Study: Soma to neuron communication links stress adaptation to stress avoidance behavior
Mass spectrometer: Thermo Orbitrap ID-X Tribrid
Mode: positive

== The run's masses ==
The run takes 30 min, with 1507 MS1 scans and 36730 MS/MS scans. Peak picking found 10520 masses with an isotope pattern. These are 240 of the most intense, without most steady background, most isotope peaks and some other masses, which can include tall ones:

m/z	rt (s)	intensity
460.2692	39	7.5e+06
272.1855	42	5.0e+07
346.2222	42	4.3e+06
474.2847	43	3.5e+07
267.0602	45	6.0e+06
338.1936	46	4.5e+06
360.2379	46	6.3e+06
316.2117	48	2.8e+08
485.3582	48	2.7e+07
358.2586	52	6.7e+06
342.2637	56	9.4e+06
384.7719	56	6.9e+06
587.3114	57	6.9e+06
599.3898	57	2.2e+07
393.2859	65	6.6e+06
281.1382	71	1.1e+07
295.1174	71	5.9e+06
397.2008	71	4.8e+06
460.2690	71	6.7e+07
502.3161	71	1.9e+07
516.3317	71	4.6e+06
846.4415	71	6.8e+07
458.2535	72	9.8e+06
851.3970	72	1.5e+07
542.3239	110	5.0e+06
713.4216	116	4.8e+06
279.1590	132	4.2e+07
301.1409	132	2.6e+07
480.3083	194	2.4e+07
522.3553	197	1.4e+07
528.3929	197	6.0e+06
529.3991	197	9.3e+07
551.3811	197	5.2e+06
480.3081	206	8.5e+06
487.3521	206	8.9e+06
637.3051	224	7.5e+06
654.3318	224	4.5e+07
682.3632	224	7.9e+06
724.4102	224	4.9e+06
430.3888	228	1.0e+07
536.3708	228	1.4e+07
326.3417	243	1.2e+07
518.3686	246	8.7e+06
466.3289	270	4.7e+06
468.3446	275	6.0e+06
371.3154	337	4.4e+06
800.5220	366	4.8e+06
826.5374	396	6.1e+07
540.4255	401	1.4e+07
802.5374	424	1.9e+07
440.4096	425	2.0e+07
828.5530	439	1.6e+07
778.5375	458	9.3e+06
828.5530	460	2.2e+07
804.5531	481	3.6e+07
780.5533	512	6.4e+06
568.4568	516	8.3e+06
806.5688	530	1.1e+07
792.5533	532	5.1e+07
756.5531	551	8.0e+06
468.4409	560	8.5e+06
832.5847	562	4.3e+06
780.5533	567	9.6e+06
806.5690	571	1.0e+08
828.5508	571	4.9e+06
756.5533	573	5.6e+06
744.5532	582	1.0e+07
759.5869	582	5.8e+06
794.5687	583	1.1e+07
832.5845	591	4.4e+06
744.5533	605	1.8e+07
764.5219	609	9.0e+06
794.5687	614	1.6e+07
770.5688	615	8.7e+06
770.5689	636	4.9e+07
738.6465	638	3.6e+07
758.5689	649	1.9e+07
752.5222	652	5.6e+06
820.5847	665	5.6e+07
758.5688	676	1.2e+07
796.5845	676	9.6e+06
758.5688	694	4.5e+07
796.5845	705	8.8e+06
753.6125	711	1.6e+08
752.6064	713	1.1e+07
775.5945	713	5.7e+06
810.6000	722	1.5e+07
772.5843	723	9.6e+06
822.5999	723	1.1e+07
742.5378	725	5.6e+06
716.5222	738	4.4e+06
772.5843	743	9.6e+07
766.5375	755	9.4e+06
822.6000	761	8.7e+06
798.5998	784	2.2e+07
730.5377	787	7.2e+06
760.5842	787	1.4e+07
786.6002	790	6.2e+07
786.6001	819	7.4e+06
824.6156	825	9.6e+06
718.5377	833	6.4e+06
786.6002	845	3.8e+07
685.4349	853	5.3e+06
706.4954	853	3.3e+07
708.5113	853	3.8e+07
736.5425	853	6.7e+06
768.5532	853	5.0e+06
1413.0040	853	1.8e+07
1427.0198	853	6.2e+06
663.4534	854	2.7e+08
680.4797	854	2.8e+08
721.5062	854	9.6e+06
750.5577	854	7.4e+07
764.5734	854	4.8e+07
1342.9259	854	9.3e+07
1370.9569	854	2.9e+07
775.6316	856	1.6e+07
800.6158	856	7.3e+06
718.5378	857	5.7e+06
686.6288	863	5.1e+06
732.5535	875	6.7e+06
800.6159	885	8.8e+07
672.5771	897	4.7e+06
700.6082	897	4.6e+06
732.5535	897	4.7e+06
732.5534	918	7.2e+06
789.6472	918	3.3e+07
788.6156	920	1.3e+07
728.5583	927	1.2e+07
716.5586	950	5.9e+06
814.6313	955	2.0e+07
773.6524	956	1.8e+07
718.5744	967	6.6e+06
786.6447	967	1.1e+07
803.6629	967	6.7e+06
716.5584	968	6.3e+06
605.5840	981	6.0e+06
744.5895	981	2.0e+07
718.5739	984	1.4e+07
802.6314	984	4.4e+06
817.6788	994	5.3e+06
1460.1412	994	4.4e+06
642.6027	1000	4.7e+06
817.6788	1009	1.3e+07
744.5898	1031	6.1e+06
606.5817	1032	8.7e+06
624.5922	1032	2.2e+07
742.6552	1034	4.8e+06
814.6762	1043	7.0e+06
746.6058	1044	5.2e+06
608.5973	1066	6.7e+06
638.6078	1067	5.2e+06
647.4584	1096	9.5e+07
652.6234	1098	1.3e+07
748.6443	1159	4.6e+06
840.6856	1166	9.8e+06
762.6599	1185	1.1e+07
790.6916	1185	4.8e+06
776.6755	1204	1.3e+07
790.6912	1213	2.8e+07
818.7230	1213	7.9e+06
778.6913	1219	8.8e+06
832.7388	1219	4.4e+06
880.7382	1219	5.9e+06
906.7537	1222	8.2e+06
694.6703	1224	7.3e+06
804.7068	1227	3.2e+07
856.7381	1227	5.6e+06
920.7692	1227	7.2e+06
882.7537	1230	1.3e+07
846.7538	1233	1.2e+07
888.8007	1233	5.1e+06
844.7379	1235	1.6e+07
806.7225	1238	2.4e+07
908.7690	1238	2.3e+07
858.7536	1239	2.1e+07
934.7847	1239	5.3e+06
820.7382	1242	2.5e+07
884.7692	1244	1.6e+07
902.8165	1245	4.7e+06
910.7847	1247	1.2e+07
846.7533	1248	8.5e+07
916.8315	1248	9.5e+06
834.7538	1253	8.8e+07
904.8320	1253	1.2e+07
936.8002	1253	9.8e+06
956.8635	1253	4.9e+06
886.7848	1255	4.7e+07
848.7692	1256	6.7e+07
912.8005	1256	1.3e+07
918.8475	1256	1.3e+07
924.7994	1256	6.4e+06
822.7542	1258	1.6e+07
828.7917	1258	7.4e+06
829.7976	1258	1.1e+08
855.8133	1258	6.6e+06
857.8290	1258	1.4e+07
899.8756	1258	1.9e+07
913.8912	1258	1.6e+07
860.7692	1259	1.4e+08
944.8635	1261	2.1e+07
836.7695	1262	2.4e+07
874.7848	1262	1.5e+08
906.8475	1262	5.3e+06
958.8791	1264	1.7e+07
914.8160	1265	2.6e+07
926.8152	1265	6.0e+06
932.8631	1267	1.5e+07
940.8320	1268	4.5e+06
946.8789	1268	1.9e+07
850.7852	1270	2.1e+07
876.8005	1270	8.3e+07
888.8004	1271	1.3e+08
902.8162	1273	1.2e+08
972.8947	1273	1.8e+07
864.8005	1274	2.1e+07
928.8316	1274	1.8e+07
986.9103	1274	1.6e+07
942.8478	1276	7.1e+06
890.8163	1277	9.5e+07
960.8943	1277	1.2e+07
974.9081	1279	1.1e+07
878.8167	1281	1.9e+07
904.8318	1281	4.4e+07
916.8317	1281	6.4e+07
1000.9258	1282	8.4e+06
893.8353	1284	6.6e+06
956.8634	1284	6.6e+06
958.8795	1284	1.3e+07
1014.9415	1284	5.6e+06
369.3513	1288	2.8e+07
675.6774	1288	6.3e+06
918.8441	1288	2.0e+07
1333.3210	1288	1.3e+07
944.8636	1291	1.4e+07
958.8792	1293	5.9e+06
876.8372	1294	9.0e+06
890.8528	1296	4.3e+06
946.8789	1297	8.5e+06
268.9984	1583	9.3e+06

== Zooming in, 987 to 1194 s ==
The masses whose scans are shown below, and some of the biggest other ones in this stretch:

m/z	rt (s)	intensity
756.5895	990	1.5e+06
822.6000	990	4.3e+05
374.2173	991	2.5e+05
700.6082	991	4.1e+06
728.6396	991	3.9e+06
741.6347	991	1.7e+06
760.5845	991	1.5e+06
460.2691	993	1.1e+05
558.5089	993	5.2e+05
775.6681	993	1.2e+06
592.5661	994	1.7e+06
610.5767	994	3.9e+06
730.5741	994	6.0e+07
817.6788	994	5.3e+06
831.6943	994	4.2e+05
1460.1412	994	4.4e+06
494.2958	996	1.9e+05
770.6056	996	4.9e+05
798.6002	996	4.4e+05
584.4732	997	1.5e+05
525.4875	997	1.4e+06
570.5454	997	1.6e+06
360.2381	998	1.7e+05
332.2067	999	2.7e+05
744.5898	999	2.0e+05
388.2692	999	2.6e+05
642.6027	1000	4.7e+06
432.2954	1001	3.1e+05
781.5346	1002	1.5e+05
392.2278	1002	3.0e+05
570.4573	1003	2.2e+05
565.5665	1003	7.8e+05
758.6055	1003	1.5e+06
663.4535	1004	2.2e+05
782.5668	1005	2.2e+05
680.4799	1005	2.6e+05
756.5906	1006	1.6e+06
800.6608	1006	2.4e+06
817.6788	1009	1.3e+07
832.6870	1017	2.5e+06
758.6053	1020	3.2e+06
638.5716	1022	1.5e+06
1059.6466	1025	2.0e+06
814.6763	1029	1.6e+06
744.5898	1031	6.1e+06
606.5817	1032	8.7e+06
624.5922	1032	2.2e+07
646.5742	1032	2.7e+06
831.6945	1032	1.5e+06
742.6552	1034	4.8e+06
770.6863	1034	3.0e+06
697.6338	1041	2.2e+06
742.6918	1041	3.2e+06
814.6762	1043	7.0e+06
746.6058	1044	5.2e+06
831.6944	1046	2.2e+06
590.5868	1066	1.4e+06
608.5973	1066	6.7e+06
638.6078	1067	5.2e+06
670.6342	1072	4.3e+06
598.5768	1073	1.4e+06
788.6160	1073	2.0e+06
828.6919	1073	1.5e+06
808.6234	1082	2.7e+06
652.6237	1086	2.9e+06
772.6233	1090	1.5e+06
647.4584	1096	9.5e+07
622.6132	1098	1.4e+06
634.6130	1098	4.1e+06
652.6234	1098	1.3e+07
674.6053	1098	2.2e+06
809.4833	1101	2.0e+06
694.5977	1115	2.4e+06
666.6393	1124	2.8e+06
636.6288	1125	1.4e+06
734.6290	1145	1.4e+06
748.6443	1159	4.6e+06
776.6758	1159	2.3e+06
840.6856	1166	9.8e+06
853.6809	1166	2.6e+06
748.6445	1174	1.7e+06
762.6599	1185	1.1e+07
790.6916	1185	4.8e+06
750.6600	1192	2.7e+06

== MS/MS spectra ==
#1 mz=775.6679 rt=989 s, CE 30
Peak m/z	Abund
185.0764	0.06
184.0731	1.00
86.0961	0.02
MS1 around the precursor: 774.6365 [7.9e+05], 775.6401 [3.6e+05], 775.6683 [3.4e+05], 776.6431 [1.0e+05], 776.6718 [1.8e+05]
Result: Likely formula C44H91N2O6P ([M+H]+, ion C44H92N2O6P+). Confidence 0.99.
Assigned peaks:
184.0731 = C5H15NO4P+

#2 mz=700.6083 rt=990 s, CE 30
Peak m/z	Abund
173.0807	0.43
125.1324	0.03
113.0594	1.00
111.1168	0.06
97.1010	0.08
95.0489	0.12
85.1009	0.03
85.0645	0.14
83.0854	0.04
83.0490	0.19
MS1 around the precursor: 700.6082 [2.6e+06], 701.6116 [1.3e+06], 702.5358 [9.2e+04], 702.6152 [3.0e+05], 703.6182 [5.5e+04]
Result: Ion formula C41H82NO7+; adduct and structure open. Confidence 0.95.
Assigned peaks:
83.0490 = C5H7O+
83.0854 = C6H11+
85.0645 = C5H9O+
95.0489 = C6H7O+
97.1010 = C7H13+
111.1168 = C8H15+
113.0594 = C6H9O2+
173.0807 = C8H13O4+

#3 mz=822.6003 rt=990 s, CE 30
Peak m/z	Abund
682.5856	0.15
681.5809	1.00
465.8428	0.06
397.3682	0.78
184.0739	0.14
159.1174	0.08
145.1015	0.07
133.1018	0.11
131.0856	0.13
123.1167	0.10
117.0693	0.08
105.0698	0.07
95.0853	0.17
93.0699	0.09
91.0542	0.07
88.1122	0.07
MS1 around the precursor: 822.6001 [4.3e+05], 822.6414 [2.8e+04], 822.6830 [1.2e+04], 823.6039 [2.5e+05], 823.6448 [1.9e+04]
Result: Ion formula C47H85NO8P+; adduct and structure open. Confidence 1.00. Class: Glycerophospholipids.
Assigned peaks:
88.1122 = C5H14N+
91.0542 = C7H7+
93.0699 = C7H9+
95.0853 = C7H11+
105.0698 = C8H9+
117.0693 = C9H9+
123.1167 = C9H15+
131.0856 = C10H11+
133.1018 = C10H13+
145.1015 = C11H13+
159.1174 = C12H15+
184.0739 = C5H15NO4P+
681.5809 = C45H77O4+ (C2H8NO4P lost)

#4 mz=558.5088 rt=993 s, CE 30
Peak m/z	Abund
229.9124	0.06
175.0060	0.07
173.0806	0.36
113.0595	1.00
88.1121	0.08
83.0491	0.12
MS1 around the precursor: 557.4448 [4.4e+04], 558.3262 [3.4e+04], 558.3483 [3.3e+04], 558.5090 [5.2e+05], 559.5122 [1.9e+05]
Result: Ion formula C33H68NO5+; adduct and structure open. Confidence 0.97.
Assigned peaks:
83.0491 = C5H7O+
113.0595 = C6H9O2+
173.0806 = C8H13O4+

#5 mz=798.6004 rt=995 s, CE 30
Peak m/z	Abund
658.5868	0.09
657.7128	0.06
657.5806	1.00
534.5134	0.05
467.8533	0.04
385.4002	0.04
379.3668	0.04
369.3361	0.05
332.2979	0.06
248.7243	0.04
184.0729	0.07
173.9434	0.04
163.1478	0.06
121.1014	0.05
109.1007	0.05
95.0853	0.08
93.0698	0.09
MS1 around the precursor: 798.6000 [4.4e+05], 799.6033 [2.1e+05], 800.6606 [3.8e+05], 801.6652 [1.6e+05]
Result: Ion formula C45H85NO8P+; adduct and structure open. Confidence 1.00. Class: Glycerophospholipids.
Assigned peaks:
93.0698 = C7H9+
95.0853 = C7H11+
109.1007 = C8H13+
121.1014 = C9H13+
163.1478 = C12H19+
184.0729 = C5H15NO4P+
369.3361 = C23H45O3+
657.5806 = C43H77O4+ (C2H8NO4P lost)

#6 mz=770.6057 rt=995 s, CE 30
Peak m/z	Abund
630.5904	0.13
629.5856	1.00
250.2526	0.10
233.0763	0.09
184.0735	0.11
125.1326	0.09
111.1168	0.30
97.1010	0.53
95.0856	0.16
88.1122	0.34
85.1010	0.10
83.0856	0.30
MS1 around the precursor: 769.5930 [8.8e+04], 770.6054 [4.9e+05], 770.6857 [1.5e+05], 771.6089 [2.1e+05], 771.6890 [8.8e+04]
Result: Ion formula C44H85NO7P+; adduct and structure open. Confidence 0.97. Class: Glycerophospholipids.
Assigned peaks:
83.0856 = C6H11+
85.1010 = C6H13+
88.1122 = C5H14N+
95.0856 = C7H11+
97.1010 = C7H13+
111.1168 = C8H15+
125.1326 = C9H17+
184.0735 = C5H15NO4P+
250.2526 = C17H32N+
629.5856 = C42H77O3+ (C2H8NO4P lost)

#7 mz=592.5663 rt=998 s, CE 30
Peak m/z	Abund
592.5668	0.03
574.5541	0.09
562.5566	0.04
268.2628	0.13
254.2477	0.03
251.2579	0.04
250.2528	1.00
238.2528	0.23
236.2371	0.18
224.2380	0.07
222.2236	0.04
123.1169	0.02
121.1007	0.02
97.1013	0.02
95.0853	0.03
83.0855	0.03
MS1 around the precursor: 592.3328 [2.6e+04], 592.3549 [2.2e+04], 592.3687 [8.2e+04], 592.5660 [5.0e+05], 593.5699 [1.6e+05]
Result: Tentatively the lipid Cer 38:2;O2 (C38H73NO3, [M+H]+). Confidence 0.57.
Assigned peaks:
236.2371 = C16H30N+
238.2528 = C16H32N+
250.2528 = C17H32N+
268.2628 = C17H34NO+
574.5541 = C38H72NO2+ (H2O lost)
592.5668 = C38H74NO3+ precursor

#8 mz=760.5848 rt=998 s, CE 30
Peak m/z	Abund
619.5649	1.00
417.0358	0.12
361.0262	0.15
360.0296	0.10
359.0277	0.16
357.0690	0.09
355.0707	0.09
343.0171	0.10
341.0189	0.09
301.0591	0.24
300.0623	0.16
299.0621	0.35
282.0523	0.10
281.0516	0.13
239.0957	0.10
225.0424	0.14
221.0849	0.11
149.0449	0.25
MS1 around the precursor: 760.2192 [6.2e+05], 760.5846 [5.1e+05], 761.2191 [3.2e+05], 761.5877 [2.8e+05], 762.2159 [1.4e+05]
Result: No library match. Formula: undetermined. Neutral losses: C2H8NO4P to 619.5649. The spectrum may be mixed.

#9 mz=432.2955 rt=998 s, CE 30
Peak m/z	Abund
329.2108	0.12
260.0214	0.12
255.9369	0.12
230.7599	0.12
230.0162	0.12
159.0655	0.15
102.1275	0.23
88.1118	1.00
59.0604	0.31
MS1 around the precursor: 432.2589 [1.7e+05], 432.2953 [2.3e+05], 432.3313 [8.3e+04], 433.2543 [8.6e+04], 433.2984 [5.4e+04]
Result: Best ion formula, uncertain: C22H42NO7+. This scan alone may not settle the call. Confidence 0.71. The spectrum may be mixed.
Assigned peaks:
88.1118 = C5H14N+
102.1275 = C6H16N+
159.0655 = C7H11O4+
329.2108 = C21H29O3+

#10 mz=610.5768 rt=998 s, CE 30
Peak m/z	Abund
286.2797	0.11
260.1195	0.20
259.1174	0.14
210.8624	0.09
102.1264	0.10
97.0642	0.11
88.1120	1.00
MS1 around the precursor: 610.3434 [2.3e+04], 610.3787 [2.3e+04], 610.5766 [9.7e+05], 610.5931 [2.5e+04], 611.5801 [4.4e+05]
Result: Tentatively the lipid Cer 38:1;O3 (C38H75NO4, [M+H]+). This scan alone may not settle the call. Confidence 0.51.
Assigned peaks:
88.1120 = C5H14N+
97.0642 = C6H9O+

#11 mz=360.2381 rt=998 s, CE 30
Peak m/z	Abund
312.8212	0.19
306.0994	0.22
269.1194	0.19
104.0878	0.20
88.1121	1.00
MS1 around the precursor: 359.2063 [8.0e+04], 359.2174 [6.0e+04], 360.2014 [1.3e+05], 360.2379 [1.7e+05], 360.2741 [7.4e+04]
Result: Best ion formula, uncertain: C18H34NO6+. This scan alone may not settle the call. Confidence 0.86. The spectrum may be mixed.
Assigned peaks:
88.1121 = C5H14N+

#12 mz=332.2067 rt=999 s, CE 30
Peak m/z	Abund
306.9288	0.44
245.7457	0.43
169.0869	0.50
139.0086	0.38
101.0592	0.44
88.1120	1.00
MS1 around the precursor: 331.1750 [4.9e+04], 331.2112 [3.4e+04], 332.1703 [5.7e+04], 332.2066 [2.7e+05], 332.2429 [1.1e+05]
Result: Best ion formula, uncertain: C16H30NO6+. This scan alone may not settle the call.

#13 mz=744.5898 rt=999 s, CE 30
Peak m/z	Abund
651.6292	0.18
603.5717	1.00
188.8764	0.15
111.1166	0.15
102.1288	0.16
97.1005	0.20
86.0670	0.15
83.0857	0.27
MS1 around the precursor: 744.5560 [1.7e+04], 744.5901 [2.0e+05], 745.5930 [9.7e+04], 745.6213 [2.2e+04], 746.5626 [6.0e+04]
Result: Ion formula C42H83NO7P+; adduct and structure open. This scan alone may not settle the call. Confidence 0.94.
Assigned peaks:
83.0857 = C6H11+
97.1005 = C7H13+
111.1166 = C8H15+
603.5717 = C40H75O3+ (C2H8NO4P lost)
651.6292 = C42H83O4+ (NO3P lost)

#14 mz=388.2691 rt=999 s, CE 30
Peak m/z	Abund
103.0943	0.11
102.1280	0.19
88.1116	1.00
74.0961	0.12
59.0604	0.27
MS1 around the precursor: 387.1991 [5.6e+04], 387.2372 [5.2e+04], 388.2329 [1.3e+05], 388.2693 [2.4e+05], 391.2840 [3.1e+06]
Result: Best ion formula, uncertain: C20H38NO6+. This ion alone may not settle the call. Confidence 0.76.
Assigned peaks:
74.0961 = C4H12N+
88.1116 = C5H14N+
102.1280 = C6H16N+

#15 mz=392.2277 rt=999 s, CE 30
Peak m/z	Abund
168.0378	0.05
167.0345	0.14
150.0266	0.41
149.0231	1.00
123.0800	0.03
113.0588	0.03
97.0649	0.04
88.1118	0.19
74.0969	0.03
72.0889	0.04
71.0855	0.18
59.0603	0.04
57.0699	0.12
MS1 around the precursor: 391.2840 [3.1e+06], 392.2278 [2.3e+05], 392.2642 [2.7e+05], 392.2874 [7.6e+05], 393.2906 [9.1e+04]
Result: Best ion formula, uncertain: C18H34NO8+. The call may need more than this one scan. Confidence 0.73. The spectrum may be mixed.
Assigned peaks:
57.0699 = C4H9+
71.0855 = C5H11+
97.0649 = C6H9O+
149.0231 = C8H5O3+
167.0345 = C8H7O4+

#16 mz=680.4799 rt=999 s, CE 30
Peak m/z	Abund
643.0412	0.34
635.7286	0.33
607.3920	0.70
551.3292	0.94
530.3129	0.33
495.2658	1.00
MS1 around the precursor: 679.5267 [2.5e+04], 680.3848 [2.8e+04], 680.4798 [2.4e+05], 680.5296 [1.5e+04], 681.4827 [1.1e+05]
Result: Best ion formula, uncertain: C42H67NO4P+. This scan alone may not settle the call.

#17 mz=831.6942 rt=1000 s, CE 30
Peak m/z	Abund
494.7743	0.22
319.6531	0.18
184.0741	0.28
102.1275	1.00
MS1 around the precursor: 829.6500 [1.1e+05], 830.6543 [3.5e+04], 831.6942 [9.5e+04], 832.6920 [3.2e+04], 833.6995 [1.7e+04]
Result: Best ion formula, uncertain: C47H96N2O7P+. This ion alone may not settle the call. Confidence 0.51.
Assigned peaks:
102.1275 = C6H16N+

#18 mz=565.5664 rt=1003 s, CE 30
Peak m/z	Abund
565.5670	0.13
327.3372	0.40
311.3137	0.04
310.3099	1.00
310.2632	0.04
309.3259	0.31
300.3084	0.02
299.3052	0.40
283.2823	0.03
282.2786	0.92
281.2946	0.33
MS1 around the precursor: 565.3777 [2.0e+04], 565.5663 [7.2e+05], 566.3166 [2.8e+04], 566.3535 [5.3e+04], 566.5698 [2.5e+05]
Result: Ion formula C36H73N2O2+; adduct and structure open. Confidence 1.00.
Assigned peaks:
281.2946 = C18H37N2+
282.2786 = C18H36NO+
299.3052 = C18H39N2O+
309.3259 = C20H41N2+
310.3099 = C20H40NO+
327.3372 = C20H43N2O+
565.5670 = C36H73N2O2+ precursor

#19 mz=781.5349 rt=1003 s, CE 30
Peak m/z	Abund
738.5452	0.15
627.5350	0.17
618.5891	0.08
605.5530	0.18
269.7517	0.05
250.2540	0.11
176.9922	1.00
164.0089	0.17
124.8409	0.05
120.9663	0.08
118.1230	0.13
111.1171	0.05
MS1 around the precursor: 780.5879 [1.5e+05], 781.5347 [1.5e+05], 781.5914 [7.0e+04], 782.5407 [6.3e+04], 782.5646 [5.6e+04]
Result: Ion formula C42H79NaO9P+; adduct and structure open. This ion alone may not settle the call. Confidence 0.94.
Assigned peaks:
111.1171 = C8H15+
176.9922 = C3H7NaO5P+
627.5350 = C41H71O4+

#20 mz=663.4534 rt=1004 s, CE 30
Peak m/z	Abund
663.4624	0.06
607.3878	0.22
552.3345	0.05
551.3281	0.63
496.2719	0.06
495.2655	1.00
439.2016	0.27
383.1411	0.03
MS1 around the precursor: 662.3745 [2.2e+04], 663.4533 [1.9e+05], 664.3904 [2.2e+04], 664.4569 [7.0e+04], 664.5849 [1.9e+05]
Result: Neutral formula C42H63O4P ([M+H]+); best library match Tris(2,4-di-tert-butylphenyl)phosphate, SMILES CC(C)(C)c1ccc(OP(=O)(Oc2ccc(C(C)(C)C)cc2C(C)(C)C)Oc2ccc(C(C)(C)C)cc2C(C)(C)C)c(C(C)(C)C)c1.
Assigned peaks:
439.2016 = C26H32O4P+
495.2655 = C30H40O4P+ (C12H24 lost)
551.3281 = C34H48O4P+ (C8H16 lost)

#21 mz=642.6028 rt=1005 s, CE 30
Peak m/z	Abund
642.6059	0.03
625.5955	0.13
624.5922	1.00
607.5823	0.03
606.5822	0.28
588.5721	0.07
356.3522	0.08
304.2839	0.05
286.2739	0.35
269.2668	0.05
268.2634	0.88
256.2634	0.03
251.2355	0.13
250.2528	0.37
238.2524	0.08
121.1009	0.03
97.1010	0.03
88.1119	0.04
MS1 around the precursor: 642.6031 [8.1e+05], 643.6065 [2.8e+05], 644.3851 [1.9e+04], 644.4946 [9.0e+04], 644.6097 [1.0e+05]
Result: Lipid Cer 39:0;O4 (C39H79NO5, [M+H]+); chains and positions are not fixed. Confidence 0.99.
Assigned peaks:
238.2524 = C16H32N+
250.2528 = C17H32N+
268.2634 = C17H34NO+
286.2739 = C17H36NO2+
304.2839 = C17H38NO3+
356.3522 = C22H46NO2+
588.5721 = C39H74NO2+ (3 H2O lost)
606.5822 = C39H76NO3+ (2 H2O lost)
624.5922 = C39H78NO4+ (H2O lost)
642.6059 = C39H80NO5+ precursor

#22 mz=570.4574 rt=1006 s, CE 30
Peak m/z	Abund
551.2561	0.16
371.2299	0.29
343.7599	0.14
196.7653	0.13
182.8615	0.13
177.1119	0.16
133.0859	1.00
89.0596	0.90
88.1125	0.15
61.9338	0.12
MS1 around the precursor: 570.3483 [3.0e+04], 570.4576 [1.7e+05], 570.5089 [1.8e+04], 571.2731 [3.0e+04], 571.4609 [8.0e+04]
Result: Likely formula C29H60O9 ([M+NH4]+, ion C29H64NO9+). Confidence 0.92. Class: Organooxygen compounds.
Chance of each structure for C29H60O9 [M+NH4]+:
CCCCCCCCCCCC(C)OCCOCCOCCOCCOCCOCCOCCOCCO, p=26%
CCCCCCCCCCCCCOCCOCCOCCOCCOCCOCCOCCOCCO, p=14%
CCCCCCCCCCC(CC)OCCOCCOCCOCCOCCOCCOCCOCCO (in silico), p=4%
CCCCCCC(CCCCCC)OCCOCCOCCOCCOCCOCCOCCOCCO (in silico), p=3%
none of these, p=53%
Assigned peaks:
89.0596 = C4H9O2+
133.0859 = C6H13O3+
177.1119 = C8H17O4+

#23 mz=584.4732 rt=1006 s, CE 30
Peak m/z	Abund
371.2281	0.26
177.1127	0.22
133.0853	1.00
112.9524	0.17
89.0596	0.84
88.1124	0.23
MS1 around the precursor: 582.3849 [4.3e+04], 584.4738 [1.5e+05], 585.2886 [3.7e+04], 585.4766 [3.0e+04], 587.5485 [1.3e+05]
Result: Ion formula C30H66NO9+; adduct and structure open. Confidence 0.97. Class: Organooxygen compounds.
Assigned peaks:
89.0596 = C4H9O2+
133.0853 = C6H13O3+
177.1127 = C8H17O4+

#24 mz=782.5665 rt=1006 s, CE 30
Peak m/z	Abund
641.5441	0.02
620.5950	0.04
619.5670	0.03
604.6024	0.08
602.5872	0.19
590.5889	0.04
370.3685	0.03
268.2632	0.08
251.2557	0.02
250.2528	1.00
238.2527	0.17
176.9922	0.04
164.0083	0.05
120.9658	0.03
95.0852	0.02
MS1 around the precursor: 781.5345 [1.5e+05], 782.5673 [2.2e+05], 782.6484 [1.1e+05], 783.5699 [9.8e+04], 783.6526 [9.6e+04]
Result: Lipid PE 37:1 (C42H82NO8P, [M+Na]+); chains and positions are not fixed. This ion alone may not settle the call. Confidence 0.92.
Assigned peaks:
164.0083 = C2H8NNaO4P+
176.9922 = C3H7NaO5P+
238.2527 = C16H32N+
250.2528 = C17H32N+
268.2632 = C17H34NO+
602.5872 = C40H76NO2+ (C2H6NaO6P lost)
604.6024 = C40H78NO2+ (C2H4NaO6P lost)

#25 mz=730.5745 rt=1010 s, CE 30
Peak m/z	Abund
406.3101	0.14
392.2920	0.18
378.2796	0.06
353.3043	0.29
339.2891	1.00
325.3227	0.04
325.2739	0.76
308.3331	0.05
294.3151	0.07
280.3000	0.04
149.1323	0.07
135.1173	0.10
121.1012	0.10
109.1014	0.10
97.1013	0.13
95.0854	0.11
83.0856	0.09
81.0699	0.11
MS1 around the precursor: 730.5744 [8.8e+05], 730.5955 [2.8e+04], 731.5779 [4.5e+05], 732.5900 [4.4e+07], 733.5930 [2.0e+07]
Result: Ion formula C41H81NO7P+; adduct and structure open. Confidence 1.00. Class: Glycerophospholipids.
Assigned peaks:
81.0699 = C6H9+
83.0856 = C6H11+
95.0854 = C7H11+
97.1013 = C7H13+
109.1014 = C8H13+
121.1012 = C9H13+
135.1173 = C10H15+
149.1323 = C11H17+
280.3000 = C19H38N+
294.3151 = C20H40N+
325.2739 = C20H37O3+
339.2891 = C21H39O3+
353.3043 = C22H41O3+
392.2920 = C20H43NO4P+

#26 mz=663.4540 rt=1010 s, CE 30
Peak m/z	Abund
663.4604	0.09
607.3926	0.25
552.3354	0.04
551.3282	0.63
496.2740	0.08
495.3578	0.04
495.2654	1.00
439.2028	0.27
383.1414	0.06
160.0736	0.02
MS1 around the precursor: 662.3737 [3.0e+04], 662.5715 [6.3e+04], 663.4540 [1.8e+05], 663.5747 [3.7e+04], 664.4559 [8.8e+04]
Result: Putatively Tris(2,4-di-tert-butylphenyl)phosphate (C42H63O4P, [M+H]+): CC(C)(C)c1ccc(OP(=O)(Oc2ccc(C(C)(C)C)cc2C(C)(C)C)Oc2ccc(C(C)(C)C)cc2C(C)(C)C)c(C(C)(C)C)c1.
Assigned peaks:
439.2028 = C26H32O4P+
495.2654 = C30H40O4P+ (C12H24 lost)
551.3282 = C34H48O4P+ (C8H16 lost)
663.4604 = C42H64O4P+ precursor

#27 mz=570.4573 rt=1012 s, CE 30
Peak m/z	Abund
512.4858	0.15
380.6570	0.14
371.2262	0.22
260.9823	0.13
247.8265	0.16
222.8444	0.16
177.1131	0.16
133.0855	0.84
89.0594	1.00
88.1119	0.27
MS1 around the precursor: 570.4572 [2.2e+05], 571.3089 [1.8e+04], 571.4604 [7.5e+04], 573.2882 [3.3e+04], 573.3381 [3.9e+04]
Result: Ion formula C29H64NO9+; adduct and structure open. Confidence 0.97. Class: Organooxygen compounds.
Assigned peaks:
89.0594 = C4H9O2+
133.0855 = C6H13O3+
371.2262 = C16H35O9+ (C13H29N lost)

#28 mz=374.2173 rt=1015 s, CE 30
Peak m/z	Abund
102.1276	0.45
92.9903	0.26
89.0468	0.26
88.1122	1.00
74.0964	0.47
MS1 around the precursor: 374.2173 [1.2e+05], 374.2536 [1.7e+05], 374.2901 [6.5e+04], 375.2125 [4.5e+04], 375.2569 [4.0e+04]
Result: Best ion formula, uncertain: C18H32NO7+. This scan alone may not settle the call. Confidence 0.78. The spectrum may be mixed.
Assigned peaks:
74.0964 = C4H12N+
88.1122 = C5H14N+
102.1276 = C6H16N+

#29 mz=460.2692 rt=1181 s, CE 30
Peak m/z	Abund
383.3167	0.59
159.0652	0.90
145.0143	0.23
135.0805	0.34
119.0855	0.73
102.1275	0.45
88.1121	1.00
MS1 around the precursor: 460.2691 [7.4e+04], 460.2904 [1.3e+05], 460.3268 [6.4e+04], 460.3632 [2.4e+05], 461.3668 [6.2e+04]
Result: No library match. Ranked ion formulas (unconfirmed): C26H38NO6+, score 0.77. Under C26H38NO6+: assigned ions: 159.0652 C7H11O4+, 135.0805 C9H11O+, 119.0855 C9H11+, 102.1275 C6H16N+, 88.1121 C5H14N+. The spectrum may be mixed.

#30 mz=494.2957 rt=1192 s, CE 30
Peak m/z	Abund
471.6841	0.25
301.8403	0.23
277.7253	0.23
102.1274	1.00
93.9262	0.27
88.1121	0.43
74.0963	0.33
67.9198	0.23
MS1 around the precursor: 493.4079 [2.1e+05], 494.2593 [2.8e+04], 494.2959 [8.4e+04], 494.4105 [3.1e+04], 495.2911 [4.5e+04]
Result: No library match. Ranked ion formulas (unconfirmed): C23H44NO10+, score 0.56. Small ions: 102.1274 C6H16N+, 88.1121 C5H14N+, 74.0963 C4H12N+.

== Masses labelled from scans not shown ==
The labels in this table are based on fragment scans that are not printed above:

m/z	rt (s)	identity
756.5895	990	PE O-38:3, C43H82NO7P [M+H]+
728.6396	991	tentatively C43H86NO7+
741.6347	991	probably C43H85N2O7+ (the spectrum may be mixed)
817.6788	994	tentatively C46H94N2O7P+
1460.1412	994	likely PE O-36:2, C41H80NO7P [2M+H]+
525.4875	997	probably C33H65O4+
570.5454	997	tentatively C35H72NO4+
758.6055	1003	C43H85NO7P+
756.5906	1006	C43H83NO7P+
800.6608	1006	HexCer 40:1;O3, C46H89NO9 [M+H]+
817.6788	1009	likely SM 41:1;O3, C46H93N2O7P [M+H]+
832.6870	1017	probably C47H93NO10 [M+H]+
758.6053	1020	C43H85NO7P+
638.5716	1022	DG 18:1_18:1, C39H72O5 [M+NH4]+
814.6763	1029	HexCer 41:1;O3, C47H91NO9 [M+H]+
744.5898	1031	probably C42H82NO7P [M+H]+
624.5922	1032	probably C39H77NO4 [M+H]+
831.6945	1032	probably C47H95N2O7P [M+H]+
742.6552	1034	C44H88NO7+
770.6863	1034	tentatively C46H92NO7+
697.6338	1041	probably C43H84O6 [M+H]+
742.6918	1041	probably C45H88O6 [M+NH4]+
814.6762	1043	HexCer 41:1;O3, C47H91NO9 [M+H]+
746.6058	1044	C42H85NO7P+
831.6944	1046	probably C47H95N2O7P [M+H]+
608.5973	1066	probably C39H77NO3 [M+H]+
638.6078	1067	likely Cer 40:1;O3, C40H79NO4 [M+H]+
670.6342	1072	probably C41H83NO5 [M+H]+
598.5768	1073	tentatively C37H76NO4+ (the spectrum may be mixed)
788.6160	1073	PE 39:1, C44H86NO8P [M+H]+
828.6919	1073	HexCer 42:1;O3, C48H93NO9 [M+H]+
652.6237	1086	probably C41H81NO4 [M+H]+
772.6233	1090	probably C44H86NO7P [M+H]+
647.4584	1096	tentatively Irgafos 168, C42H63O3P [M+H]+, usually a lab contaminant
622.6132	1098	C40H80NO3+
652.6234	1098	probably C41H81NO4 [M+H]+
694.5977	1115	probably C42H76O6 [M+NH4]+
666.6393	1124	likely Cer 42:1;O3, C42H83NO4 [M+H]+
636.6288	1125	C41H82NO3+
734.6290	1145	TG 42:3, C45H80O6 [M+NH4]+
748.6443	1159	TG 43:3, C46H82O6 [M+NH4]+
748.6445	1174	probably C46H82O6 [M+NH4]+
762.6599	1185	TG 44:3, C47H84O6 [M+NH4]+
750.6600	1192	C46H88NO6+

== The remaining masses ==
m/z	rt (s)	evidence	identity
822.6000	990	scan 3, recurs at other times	C47H85NO8P+ (perhaps background, or a peak's tail)
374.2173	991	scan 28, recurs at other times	tentatively C18H32NO7+ (the spectrum may be mixed) (perhaps background, or a peak's tail)
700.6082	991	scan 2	C41H82NO7+
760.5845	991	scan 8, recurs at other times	no label (perhaps background, or a peak's tail)
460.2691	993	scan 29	no label
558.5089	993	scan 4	C33H68NO5+
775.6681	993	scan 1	probably C44H91N2O6P [M+H]+
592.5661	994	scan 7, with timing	tentatively Cer 38:2;O2, C38H73NO3 [M+H]+, though it may just be [M+H-H2O]+ of the molecule that gives 610.5767 (tentatively Cer 38:1;O3)
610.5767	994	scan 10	tentatively Cer 38:1;O3, C38H75NO4 [M+H]+
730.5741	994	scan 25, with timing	probably [M+H]+ of the molecule that gives 1460.1412 (likely PE O-36:2)
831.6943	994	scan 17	tentatively C47H96N2O7P+
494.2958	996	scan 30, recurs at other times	no label (perhaps background, or a peak's tail)
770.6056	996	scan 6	C44H85NO7P+
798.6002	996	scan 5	C45H85NO8P+
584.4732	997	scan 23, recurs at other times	C30H66NO9+ (perhaps background, or a peak's tail)
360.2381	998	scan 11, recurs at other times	tentatively C18H34NO6+ (the spectrum may be mixed) (perhaps background, or a peak's tail)
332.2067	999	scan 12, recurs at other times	tentatively C16H30NO6+ (perhaps background, or a peak's tail)
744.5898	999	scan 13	probably C42H83NO7P+
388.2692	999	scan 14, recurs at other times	tentatively C20H38NO6+ (perhaps background, or a peak's tail)
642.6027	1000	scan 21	Cer 39:0;O4, C39H79NO5 [M+H]+
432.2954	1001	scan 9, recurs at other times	tentatively C22H42NO7+ (the spectrum may be mixed) (perhaps background, or a peak's tail)
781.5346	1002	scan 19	probably C42H79NaO9P+
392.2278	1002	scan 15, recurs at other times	tentatively C18H34NO8+ (the spectrum may be mixed) (perhaps background, or a peak's tail)
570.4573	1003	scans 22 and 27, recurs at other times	probably C29H60O9 [M+NH4]+ (perhaps background, or a peak's tail)
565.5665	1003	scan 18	C36H73N2O2+
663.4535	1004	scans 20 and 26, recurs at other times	putatively Tris(2,4-di-tert-butylphenyl)phosphate, C42H63O4P [M+H]+, usually a lab contaminant (perhaps background, or a peak's tail)
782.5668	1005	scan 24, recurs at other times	likely PE 37:1, C42H82NO8P [M+Na]+ (perhaps background, or a peak's tail)
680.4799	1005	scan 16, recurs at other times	tentatively C42H67NO4P+ (perhaps background, or a peak's tail)
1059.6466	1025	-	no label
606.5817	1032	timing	probably [M+H-H2O]+ of the molecule that gives 624.5922 (C39H77NO4)
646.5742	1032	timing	probably [M+Na]+ of the molecule that gives 624.5922 (C39H77NO4)
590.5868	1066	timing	probably [M+H-H2O]+ of the molecule that gives 608.5973 (C39H77NO3)
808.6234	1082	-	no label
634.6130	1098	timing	probably [M+H-H2O]+ of the molecule that gives 652.6234 (C41H81NO4)
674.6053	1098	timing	probably [M+Na]+ of the molecule that gives 652.6234 (C41H81NO4)
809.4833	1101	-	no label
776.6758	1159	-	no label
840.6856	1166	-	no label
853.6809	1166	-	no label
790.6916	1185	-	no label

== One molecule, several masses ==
- At 994 s, 2 masses probably come from one molecule, likely PE O-36:2 (C41H80NO7P): 1460.1412 [2M+H]+ and 730.5741 [M+H]+.
- At 1032 s, 3 masses probably come from one molecule, C39H77NO4: 624.5922 [M+H]+, 646.5742 [M+Na]+ and 606.5817 [M+H-H2O]+.
- At 1066 s, 2 masses probably come from one molecule, C39H77NO3: 608.5973 [M+H]+ and 590.5868 [M+H-H2O]+.
- At 1098 s, 3 masses probably come from one molecule, C41H81NO4: 652.6234 [M+H]+, 674.6053 [M+Na]+ and 634.6130 [M+H-H2O]+.